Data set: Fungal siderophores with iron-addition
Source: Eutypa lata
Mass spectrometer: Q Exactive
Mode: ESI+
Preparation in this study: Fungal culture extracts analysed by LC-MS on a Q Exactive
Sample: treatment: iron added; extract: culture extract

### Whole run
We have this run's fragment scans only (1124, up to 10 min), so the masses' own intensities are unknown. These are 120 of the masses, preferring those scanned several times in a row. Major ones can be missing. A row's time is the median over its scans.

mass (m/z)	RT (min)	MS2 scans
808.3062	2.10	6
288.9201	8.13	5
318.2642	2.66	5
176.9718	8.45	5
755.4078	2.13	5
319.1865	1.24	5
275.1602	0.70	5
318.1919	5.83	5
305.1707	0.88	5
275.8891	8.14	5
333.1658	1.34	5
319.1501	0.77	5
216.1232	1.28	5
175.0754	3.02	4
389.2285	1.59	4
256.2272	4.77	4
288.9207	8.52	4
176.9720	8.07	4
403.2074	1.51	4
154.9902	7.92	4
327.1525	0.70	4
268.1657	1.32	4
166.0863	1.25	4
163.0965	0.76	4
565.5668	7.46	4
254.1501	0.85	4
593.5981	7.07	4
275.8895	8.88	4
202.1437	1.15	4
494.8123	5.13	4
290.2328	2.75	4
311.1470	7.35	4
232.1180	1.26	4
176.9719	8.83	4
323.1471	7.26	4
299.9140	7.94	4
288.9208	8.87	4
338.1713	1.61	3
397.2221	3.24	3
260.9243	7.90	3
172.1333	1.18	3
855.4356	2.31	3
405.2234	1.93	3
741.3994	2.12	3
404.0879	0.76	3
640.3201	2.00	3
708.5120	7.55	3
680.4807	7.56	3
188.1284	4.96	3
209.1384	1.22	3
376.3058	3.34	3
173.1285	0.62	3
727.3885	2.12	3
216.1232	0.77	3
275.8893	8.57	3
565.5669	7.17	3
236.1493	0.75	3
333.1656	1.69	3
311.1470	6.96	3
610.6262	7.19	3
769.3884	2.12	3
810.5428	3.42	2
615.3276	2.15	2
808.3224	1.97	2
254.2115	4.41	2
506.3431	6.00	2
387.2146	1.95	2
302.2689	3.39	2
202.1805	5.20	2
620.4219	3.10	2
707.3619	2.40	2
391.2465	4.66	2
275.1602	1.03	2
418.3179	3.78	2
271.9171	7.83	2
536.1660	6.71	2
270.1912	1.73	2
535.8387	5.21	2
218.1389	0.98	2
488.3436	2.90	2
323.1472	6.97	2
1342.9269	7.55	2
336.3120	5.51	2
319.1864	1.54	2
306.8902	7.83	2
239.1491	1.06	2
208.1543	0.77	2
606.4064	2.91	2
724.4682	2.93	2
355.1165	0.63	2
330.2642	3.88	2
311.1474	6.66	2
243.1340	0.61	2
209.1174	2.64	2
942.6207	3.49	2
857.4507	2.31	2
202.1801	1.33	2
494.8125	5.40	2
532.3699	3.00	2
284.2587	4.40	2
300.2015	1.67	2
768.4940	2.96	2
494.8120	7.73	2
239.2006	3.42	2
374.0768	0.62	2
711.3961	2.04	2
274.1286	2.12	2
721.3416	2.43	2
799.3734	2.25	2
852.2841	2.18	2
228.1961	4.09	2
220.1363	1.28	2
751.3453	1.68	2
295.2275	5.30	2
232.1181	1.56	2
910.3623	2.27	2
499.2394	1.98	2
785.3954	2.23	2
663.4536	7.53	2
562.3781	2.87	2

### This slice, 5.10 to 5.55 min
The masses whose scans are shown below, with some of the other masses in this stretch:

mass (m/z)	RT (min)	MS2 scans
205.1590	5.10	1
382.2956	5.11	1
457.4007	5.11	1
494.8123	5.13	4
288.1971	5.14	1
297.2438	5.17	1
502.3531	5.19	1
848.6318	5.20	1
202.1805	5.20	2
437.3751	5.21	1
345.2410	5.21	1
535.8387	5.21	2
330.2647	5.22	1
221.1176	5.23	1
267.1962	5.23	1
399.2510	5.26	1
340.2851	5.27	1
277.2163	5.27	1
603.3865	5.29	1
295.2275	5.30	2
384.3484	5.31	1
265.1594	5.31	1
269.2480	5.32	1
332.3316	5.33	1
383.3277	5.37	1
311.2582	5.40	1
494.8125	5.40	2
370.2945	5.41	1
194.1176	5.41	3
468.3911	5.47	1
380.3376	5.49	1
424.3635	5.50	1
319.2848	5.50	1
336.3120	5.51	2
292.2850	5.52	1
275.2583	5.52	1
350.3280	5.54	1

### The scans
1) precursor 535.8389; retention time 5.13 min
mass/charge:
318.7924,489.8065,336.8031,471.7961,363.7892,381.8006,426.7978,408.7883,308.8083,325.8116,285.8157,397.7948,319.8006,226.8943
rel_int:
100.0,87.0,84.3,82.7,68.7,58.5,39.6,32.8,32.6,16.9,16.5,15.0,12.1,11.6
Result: Likely inorganic or metal-containing ion. Confidence 0.80.

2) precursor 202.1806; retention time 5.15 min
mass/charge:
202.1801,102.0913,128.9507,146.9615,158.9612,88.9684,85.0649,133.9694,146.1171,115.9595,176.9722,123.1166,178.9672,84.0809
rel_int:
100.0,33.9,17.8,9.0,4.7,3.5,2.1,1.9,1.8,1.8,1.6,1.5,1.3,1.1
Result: C11H24NO2+; most likely C11H23NO2 as [M+H]+. No structure assigned.

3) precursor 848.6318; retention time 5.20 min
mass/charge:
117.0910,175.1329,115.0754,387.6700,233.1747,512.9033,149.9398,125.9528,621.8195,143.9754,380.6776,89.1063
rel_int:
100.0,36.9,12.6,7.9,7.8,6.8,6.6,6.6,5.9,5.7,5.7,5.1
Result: [M+NH4]+ of C42H86O15, probably CC(O)COC(C)COC(C)COC(C)COC(C)COC(C)COC(C)COC(C)COC(C)COC(C)COC(C)COC(C)COC(C)COC(C)CO. Confidence 0.75.
Possible structures for C42H86O15 [M+NH4]+ (probability): CC(O)COC(C)COC(C)COC(C)COC(C)COC(C)COC(C)COC(C)COC(C)COC(C)COC(C)COC(C)COC(C)COC(C)CO: 0.75; something else: 0.25
Fragment ions: 115.0754 C6H11O2+; 117.0910 C6H13O2+; 175.1329 C9H19O3+; 233.1747 C12H25O4+

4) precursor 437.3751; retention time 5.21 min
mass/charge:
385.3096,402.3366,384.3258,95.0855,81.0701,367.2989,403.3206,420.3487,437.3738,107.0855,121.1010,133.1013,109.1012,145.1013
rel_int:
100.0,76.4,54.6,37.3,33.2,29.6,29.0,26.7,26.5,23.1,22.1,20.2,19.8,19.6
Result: Neutral losses: NH3 to 420.3487, H2O + NH3 to 402.3366. Candidate ion formulas, none certain: C26H49N2O3+ 0.92. If right, neutral C26H48N2O3, [M+H]+. Assuming C26H49N2O3+: fragments: 420.3487 C26H46NO3+, 402.3366 C26H44NO2+, 384.3258 C26H42NO+, 145.1013 C11H13+, 133.1013 C10H13+, 121.1010 C9H13+, 109.1012 C8H13+, 107.0855 C8H11+, 95.0855 C7H11+, 81.0701 C6H9+. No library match.

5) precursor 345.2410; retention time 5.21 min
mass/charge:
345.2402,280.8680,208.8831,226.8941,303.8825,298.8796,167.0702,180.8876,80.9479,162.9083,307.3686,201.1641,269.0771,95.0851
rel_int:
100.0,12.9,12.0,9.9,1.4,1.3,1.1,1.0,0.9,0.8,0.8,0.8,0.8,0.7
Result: The ion is C20H34NaO3+. Another ion of the same compound would help confirm this.

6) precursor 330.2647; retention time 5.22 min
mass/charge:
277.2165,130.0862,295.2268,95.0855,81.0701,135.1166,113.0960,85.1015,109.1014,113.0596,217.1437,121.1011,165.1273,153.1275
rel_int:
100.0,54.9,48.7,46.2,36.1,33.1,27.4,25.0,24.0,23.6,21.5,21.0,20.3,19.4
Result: Ion formula probably C18H36NO4+. Confidence 0.81.
Fragment ions: 81.0701 C6H9+; 85.1015 C6H13+; 95.0855 C7H11+; 109.1014 C8H13+; 113.0596 C6H9O2+; 113.0960 C7H13O+; 121.1011 C9H13+; 130.0862 C6H12NO2+; 135.1166 C10H15+; 153.1275 C10H17O+; 165.1273 C11H17O+; 217.1437 C11H21O4+; 277.2165 C18H29O2+; 295.2268 C18H31O3+

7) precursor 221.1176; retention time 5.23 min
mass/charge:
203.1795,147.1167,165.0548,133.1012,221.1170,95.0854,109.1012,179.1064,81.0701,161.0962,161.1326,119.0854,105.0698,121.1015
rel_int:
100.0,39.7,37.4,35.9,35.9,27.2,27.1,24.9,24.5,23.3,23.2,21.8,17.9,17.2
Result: The ion is C13H17O3+. Confidence 1.00.
Fragment ions: 81.0701 C6H9+; 95.0854 C7H11+; 105.0698 C8H9+; 109.1012 C8H13+; 119.0854 C9H11+; 121.1015 C9H13+; 133.1012 C10H13+; 147.1167 C11H15+; 161.0962 C11H13O+; 165.0548 C9H9O3+; 179.1064 C11H15O2+; 221.1170 C13H17O3+ precursor

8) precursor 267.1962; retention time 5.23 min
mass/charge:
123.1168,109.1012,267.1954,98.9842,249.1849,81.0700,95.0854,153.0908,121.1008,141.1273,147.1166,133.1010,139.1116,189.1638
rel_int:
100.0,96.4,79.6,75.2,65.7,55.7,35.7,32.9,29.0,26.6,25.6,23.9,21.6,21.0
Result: The ion is C16H27O3+. Confidence 0.98.
Fragment ions: 81.0700 C6H9+; 95.0854 C7H11+; 109.1012 C8H13+; 121.1008 C9H13+; 123.1168 C9H15+; 133.1010 C10H13+; 139.1116 C9H15O+; 141.1273 C9H17O+; 147.1166 C11H15+; 153.0908 C9H13O2+; 189.1638 C14H21+; 249.1849 C16H25O2+; 267.1954 C16H27O3+ precursor

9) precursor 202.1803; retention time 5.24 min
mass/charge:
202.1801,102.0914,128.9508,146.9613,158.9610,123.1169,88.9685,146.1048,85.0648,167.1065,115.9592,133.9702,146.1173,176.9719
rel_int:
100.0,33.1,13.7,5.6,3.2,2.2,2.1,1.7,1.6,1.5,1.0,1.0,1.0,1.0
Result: C11H24NO2+; most likely C11H23NO2 as [M+H]+. No structure assigned. Confidence 0.85.
Possible structures for C11H23NO2 [M+H]+ (probability): 4-Hydroxy-1-(2-hydroxyethyl)-2,2,6,6-tetramethylpiperidine, CC1(C)CC(O)CC(C)(C)N1CCO: 0.18; something else: 0.82
Fragment ions: 85.0648 C5H9O+; 102.0914 C5H12NO+; 123.1169 C9H15+; 202.1801 C11H24NO2+ precursor

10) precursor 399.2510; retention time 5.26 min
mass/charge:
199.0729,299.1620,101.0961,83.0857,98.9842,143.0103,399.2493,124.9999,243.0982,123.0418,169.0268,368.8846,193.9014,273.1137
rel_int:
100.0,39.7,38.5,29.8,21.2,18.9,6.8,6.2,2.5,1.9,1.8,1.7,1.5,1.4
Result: Level 2: Tri(butoxyethyl)phosphate | C18H39O7P | [M+H]+ | CCCCOCCOP(=O)(OCCOCCCC)OCCOCCCC.
Fragment ions: 83.0857 C6H11+; 98.9842 H4O4P+; 101.0961 C6H13O+ (*CCOCCCC); 124.9999 C2H6O4P+; 143.0103 C2H8O5P+; 199.0729 C6H16O5P+; 299.1620 C12H28O6P+ (*OP(=O)(OCCOCCCC)OCCOCCCC); 399.2493 C18H40O7P+ precursor

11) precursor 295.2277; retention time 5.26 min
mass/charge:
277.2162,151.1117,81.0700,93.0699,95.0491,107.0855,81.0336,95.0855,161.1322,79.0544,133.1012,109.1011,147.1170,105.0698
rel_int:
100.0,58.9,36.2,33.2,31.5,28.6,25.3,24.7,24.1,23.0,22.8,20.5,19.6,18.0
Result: The ion is C18H31O3+. Confidence 1.00.
Fragment ions: 79.0544 C6H7+; 81.0336 C5H5O+; 81.0700 C6H9+; 93.0699 C7H9+; 95.0491 C6H7O+; 95.0855 C7H11+; 105.0698 C8H9+; 107.0855 C8H11+; 109.1011 C8H13+; 133.1012 C10H13+; 147.1170 C11H15+; 151.1117 C10H15O+; 161.1322 C12H17+; 277.2162 C18H29O2+

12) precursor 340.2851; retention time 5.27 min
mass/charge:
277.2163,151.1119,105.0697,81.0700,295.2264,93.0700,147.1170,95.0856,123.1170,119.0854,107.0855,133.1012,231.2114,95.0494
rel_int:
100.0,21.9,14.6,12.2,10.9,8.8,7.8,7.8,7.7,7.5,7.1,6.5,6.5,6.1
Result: C20H38NO3+; most likely C20H34O3 as [M+NH4]+. No structure assigned. Confidence 0.92.
Fragment ions: 81.0700 C6H9+; 93.0700 C7H9+; 95.0494 C6H7O+; 95.0856 C7H11+; 105.0697 C8H9+; 107.0855 C8H11+; 119.0854 C9H11+; 123.1170 C9H15+; 133.1012 C10H13+; 147.1170 C11H15+; 151.1119 C10H15O+; 231.2114 C17H27+; 277.2163 C18H29O2+; 295.2264 C18H31O3+

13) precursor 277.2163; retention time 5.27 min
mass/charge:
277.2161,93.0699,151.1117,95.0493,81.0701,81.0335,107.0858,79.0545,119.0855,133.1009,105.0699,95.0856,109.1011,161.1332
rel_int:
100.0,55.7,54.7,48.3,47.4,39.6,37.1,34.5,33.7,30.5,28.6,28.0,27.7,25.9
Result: The ion is C18H29O2+. Confidence 1.00.
Fragment ions: 79.0545 C6H7+; 81.0335 C5H5O+; 81.0701 C6H9+; 93.0699 C7H9+; 95.0493 C6H7O+; 95.0856 C7H11+; 105.0699 C8H9+; 107.0858 C8H11+; 109.1011 C8H13+; 119.0855 C9H11+; 133.1009 C10H13+; 151.1117 C10H15O+; 161.1332 C12H17+; 277.2161 C18H29O2+ precursor

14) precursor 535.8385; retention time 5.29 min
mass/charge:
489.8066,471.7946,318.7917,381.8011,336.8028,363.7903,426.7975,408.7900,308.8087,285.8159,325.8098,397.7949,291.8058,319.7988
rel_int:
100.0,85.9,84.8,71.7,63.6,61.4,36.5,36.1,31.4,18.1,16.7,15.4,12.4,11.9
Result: Likely inorganic or metal-containing ion. Confidence 0.80.

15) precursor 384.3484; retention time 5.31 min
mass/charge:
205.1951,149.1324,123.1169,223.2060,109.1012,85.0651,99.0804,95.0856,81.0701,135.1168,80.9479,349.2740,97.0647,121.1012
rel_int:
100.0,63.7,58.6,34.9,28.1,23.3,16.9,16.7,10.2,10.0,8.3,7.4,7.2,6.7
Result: Ion formula probably C23H46NO3+. Confidence 0.84.
Fragment ions: 81.0701 C6H9+; 85.0651 C5H9O+; 95.0856 C7H11+; 97.0647 C6H9O+; 99.0804 C6H11O+; 109.1012 C8H13+; 121.1012 C9H13+; 123.1169 C9H15+; 135.1168 C10H15+; 149.1324 C11H17+; 205.1951 C15H25+; 223.2060 C15H27O+

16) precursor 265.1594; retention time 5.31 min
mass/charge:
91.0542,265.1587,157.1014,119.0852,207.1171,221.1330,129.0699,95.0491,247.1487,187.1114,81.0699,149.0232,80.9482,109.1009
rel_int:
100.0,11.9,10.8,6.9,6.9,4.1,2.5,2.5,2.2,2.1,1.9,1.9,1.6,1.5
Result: The ion is C19H21O+. Confidence 0.99.
Fragment ions: 91.0542 C7H7+; 119.0852 C9H11+; 157.1014 C12H13+; 207.1171 C16H15+; 221.1330 C17H17+; 265.1587 C19H21O+ precursor

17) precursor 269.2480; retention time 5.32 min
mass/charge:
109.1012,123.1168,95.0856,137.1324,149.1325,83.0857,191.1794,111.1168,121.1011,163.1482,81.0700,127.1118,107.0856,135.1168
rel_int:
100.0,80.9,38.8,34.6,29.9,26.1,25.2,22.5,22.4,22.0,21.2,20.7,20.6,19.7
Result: C17H33O2+; most likely C17H32O2 as [M+H]+. No structure assigned. Confidence 0.83.
Fragment ions: 81.0700 C6H9+; 83.0857 C6H11+; 95.0856 C7H11+; 107.0856 C8H11+; 109.1012 C8H13+; 111.1168 C8H15+; 121.1011 C9H13+; 123.1168 C9H15+; 127.1118 C8H15O+; 135.1168 C10H15+; 137.1324 C10H17+; 191.1794 C14H23+

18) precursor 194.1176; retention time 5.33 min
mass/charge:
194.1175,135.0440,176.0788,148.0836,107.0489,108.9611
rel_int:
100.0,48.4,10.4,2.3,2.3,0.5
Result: The ion is C11H16NO2+. Confidence 0.99.
Fragment ions: 107.0489 C7H7O+; 135.0440 C8H7O2+; 194.1175 C11H16NO2+ precursor

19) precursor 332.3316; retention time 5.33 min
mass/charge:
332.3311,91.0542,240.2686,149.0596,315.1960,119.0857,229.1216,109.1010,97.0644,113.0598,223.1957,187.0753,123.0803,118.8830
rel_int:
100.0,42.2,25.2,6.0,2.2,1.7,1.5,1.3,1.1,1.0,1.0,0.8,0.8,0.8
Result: The ion is C23H42N+. Confidence 1.00.
Fragment ions: 91.0542 C7H7+; 240.2686 C16H34N+; 332.3311 C23H42N+ precursor

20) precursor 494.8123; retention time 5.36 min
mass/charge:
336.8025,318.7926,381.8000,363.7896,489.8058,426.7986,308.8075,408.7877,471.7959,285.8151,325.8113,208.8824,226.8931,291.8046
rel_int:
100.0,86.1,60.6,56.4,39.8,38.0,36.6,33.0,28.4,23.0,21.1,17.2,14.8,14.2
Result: Likely inorganic or metal-containing ion. Confidence 0.80.

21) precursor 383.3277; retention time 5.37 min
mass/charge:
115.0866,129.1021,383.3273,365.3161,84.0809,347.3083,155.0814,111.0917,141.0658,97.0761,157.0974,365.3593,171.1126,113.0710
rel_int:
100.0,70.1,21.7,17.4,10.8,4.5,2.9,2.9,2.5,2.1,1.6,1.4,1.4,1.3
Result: C22H43N2O3+; most likely C22H42N2O3 as [M+H]+. No structure assigned. Confidence 0.89.
Possible structures for C22H42N2O3 [M+H]+ (probability): CCCCCCCCCCCCCCC(O)CC(=O)NC1CCCNC1=O (in silico): 0.22; something else: 0.78
Fragment ions: 84.0809 C5H10N+; 115.0866 C5H11N2O+; 129.1021 C6H13N2O+; 365.3161 C22H41N2O2+; 383.3273 C22H43N2O3+ precursor

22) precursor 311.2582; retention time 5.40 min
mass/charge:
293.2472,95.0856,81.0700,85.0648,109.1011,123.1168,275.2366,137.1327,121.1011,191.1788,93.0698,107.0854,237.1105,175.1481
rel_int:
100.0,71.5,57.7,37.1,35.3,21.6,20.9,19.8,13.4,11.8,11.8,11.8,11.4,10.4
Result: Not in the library, but it fragments like FA 20:2 offset by +1.9793 = +O -CH2. That gives C19H34O3 ([M+H]+). The link is tentative.
Fragment ions: 81.0700 C6H9+; 85.0648 C5H9O+; 93.0698 C7H9+; 95.0856 C7H11+; 107.0854 C8H11+; 109.1011 C8H13+; 121.1011 C9H13+; 123.1168 C9H15+; 137.1327 C10H17+; 191.1788 C14H23+; 275.2366 C19H31O+; 293.2472 C19H33O2+

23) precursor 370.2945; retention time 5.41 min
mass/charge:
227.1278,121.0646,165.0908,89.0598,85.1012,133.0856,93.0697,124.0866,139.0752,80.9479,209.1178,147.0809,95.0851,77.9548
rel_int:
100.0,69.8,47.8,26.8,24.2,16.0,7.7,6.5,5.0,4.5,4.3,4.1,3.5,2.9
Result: C21H40NO4+; most likely C21H36O4 as [M+NH4]+. No structure assigned. Confidence 0.99.
Possible structures for C21H36O4 [M+NH4]+ (probability): CCCCCCC(C)(C)c1ccc(OCCOCCOCCO)cc1: 0.29; something else: 0.71
Fragment ions: 85.1012 C6H13+; 93.0697 C7H9+; 121.0646 C8H9O+; 139.0752 C8H11O2+; 147.0809 C10H11O+; 165.0908 C10H13O2+; 227.1278 C12H19O4+

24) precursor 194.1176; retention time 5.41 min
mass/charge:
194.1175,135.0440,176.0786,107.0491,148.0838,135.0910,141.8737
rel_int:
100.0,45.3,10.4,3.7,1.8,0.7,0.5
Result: The ion is C11H16NO2+. Confidence 1.00.
Fragment ions: 107.0491 C7H7O+; 135.0440 C8H7O2+; 194.1175 C11H16NO2+ precursor

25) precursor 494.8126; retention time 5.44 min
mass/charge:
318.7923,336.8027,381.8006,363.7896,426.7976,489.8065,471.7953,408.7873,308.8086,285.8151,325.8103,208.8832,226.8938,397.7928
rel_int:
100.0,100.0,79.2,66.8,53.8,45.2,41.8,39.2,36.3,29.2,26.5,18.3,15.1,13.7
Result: Likely inorganic or metal-containing ion. Confidence 0.80.

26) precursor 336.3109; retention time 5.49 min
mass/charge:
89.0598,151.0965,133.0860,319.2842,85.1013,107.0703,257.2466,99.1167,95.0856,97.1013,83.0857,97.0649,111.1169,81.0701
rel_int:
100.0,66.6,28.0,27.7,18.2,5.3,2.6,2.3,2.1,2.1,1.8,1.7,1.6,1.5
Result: Likely Triethylene Glycol Monododecyl Ether, CCCCCCCCCCCCOCCOCCOCCO or a close isomer (C18H38O4, [M+NH4]+). Confidence 0.72.
Fragment ions: 85.1013 C6H13+; 107.0703 C4H11O3+; 151.0965 C6H15O4+; 319.2842 C18H39O4+

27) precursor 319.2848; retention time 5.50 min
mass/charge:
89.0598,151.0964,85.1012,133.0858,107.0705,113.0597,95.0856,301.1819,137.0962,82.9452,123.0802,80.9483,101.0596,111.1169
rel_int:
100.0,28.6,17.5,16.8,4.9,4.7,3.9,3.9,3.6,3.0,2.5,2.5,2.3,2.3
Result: Comes out with scan 26, and together they fit one molecule, C18H38O4, as [M+NH4]+ there and [M+H]+ here. Formula C18H38O4, ion [M+H]+. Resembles Triethylene Glycol Monododecyl Ether (CCCCCCCCCCCCOCCOCCOCCO) but not peak for peak; possibly an isomer. Chain isomers are possible.
Fragment ions: 85.1012 C6H13+; 107.0705 C4H11O3+; 151.0964 C6H15O4+

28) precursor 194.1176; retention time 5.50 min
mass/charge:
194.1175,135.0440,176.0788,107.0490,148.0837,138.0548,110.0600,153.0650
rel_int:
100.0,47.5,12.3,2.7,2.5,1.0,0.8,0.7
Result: The ion is C11H16NO2+. Confidence 1.00.
Fragment ions: 107.0490 C7H7O+; 135.0440 C8H7O2+; 194.1175 C11H16NO2+ precursor

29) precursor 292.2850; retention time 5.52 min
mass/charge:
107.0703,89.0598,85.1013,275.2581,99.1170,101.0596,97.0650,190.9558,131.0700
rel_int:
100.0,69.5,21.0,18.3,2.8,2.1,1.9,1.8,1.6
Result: [M+NH4]+ of C16H34O3; a weak lead is 2-(2-dodecoxyethoxy)ethanol, CCCCCCCCCCCCOCCOCCO or something close to it. Confidence 0.54. Likely class: Organooxygen compounds.
Fragment ions: 85.1013 C6H13+; 107.0703 C4H11O3+; 275.2581 C16H35O3+

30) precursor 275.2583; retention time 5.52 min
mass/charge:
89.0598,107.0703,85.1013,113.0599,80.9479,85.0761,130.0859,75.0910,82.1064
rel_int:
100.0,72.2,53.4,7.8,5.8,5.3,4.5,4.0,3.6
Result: Comes out with scan 29, and the two masses fit one molecule, C16H34O3, as [M+NH4]+ there and [M+H]+ here. Likely 2-(2-dodecoxyethoxy)ethanol, CCCCCCCCCCCCOCCOCCO or a close isomer (C16H34O3, [M+H]+). Confidence 0.75.
Fragment ions: 85.1013 C6H13+; 107.0703 C4H11O3+

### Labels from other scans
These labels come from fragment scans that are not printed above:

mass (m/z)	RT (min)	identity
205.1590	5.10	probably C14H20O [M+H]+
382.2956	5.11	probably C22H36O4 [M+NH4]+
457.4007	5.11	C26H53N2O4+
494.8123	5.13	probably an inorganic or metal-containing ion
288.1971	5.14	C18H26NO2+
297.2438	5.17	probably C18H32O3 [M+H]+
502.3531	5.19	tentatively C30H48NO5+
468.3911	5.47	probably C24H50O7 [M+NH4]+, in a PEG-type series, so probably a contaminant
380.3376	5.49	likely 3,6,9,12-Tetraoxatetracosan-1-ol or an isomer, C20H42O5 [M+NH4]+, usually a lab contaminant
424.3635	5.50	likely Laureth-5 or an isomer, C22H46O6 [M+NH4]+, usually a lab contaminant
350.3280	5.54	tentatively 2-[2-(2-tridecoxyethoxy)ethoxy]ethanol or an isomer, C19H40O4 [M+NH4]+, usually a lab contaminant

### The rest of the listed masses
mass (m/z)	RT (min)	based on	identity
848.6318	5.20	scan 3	likely CC(O)COC(C)COC(C)COC(C)COC(C)COC(C)COC(C)COC(C)COC(C)COC(C)COC(C)COC(C)COC(C)COC(C)CO, C42H86O15 [M+NH4]+, usually a lab contaminant
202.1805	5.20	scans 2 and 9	probably C11H23NO2 [M+H]+
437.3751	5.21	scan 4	unassigned
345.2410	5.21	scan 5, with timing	probably [M+Na]+ of the molecule that gives 340.2851 (C20H34O3)
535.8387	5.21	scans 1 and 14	probably an inorganic or metal-containing ion
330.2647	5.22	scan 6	tentatively C18H36NO4+
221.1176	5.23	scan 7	C13H17O3+
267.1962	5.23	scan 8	C16H27O3+
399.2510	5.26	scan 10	putatively Tri(butoxyethyl)phosphate, C18H39O7P [M+H]+, usually a lab contaminant
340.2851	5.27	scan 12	probably C20H34O3 [M+NH4]+
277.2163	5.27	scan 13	C18H29O2+
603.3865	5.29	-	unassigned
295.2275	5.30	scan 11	C18H31O3+
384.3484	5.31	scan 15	tentatively C23H46NO3+
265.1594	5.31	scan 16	C19H21O+
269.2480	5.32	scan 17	probably C17H32O2 [M+H]+
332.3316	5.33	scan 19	C23H42N+
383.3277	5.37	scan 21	probably C22H42N2O3 [M+H]+
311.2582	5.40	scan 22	probably C19H34O3 [M+H]+
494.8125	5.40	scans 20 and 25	probably an inorganic or metal-containing ion
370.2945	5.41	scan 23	probably C21H36O4 [M+NH4]+
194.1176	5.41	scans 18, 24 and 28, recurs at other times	C11H16NO2+ (perhaps background, or a peak's tail)
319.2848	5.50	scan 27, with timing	probably [M+H]+ of the molecule that gives 336.3120 (likely Triethylene Glycol Monododecyl Ether or an isomer), usually a lab contaminant
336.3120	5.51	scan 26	likely Triethylene Glycol Monododecyl Ether or an isomer, C18H38O4 [M+NH4]+, usually a lab contaminant
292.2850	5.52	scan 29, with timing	probably [M+NH4]+ of the molecule that gives 275.2583 (likely 2-(2-dodecoxyethoxy)ethanol or an isomer), usually a lab contaminant
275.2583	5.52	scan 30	likely 2-(2-dodecoxyethoxy)ethanol or an isomer, C16H34O3 [M+H]+, usually a lab contaminant

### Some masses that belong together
- At 5.27 min, 2 masses probably come from one molecule, C20H34O3: 340.2851 [M+NH4]+ and 345.2410 [M+Na]+.
- At 5.51 min, 2 masses probably come from one molecule, likely Triethylene Glycol Monododecyl Ether or an isomer (C18H38O4), usually a lab contaminant: 336.3120 [M+NH4]+ and 319.2848 [M+H]+.
- At 5.52 min, 2 masses probably come from one molecule, likely 2-(2-dodecoxyethoxy)ethanol or an isomer (C16H34O3), usually a lab contaminant: 275.2583 [M+H]+ and 292.2850 [M+NH4]+.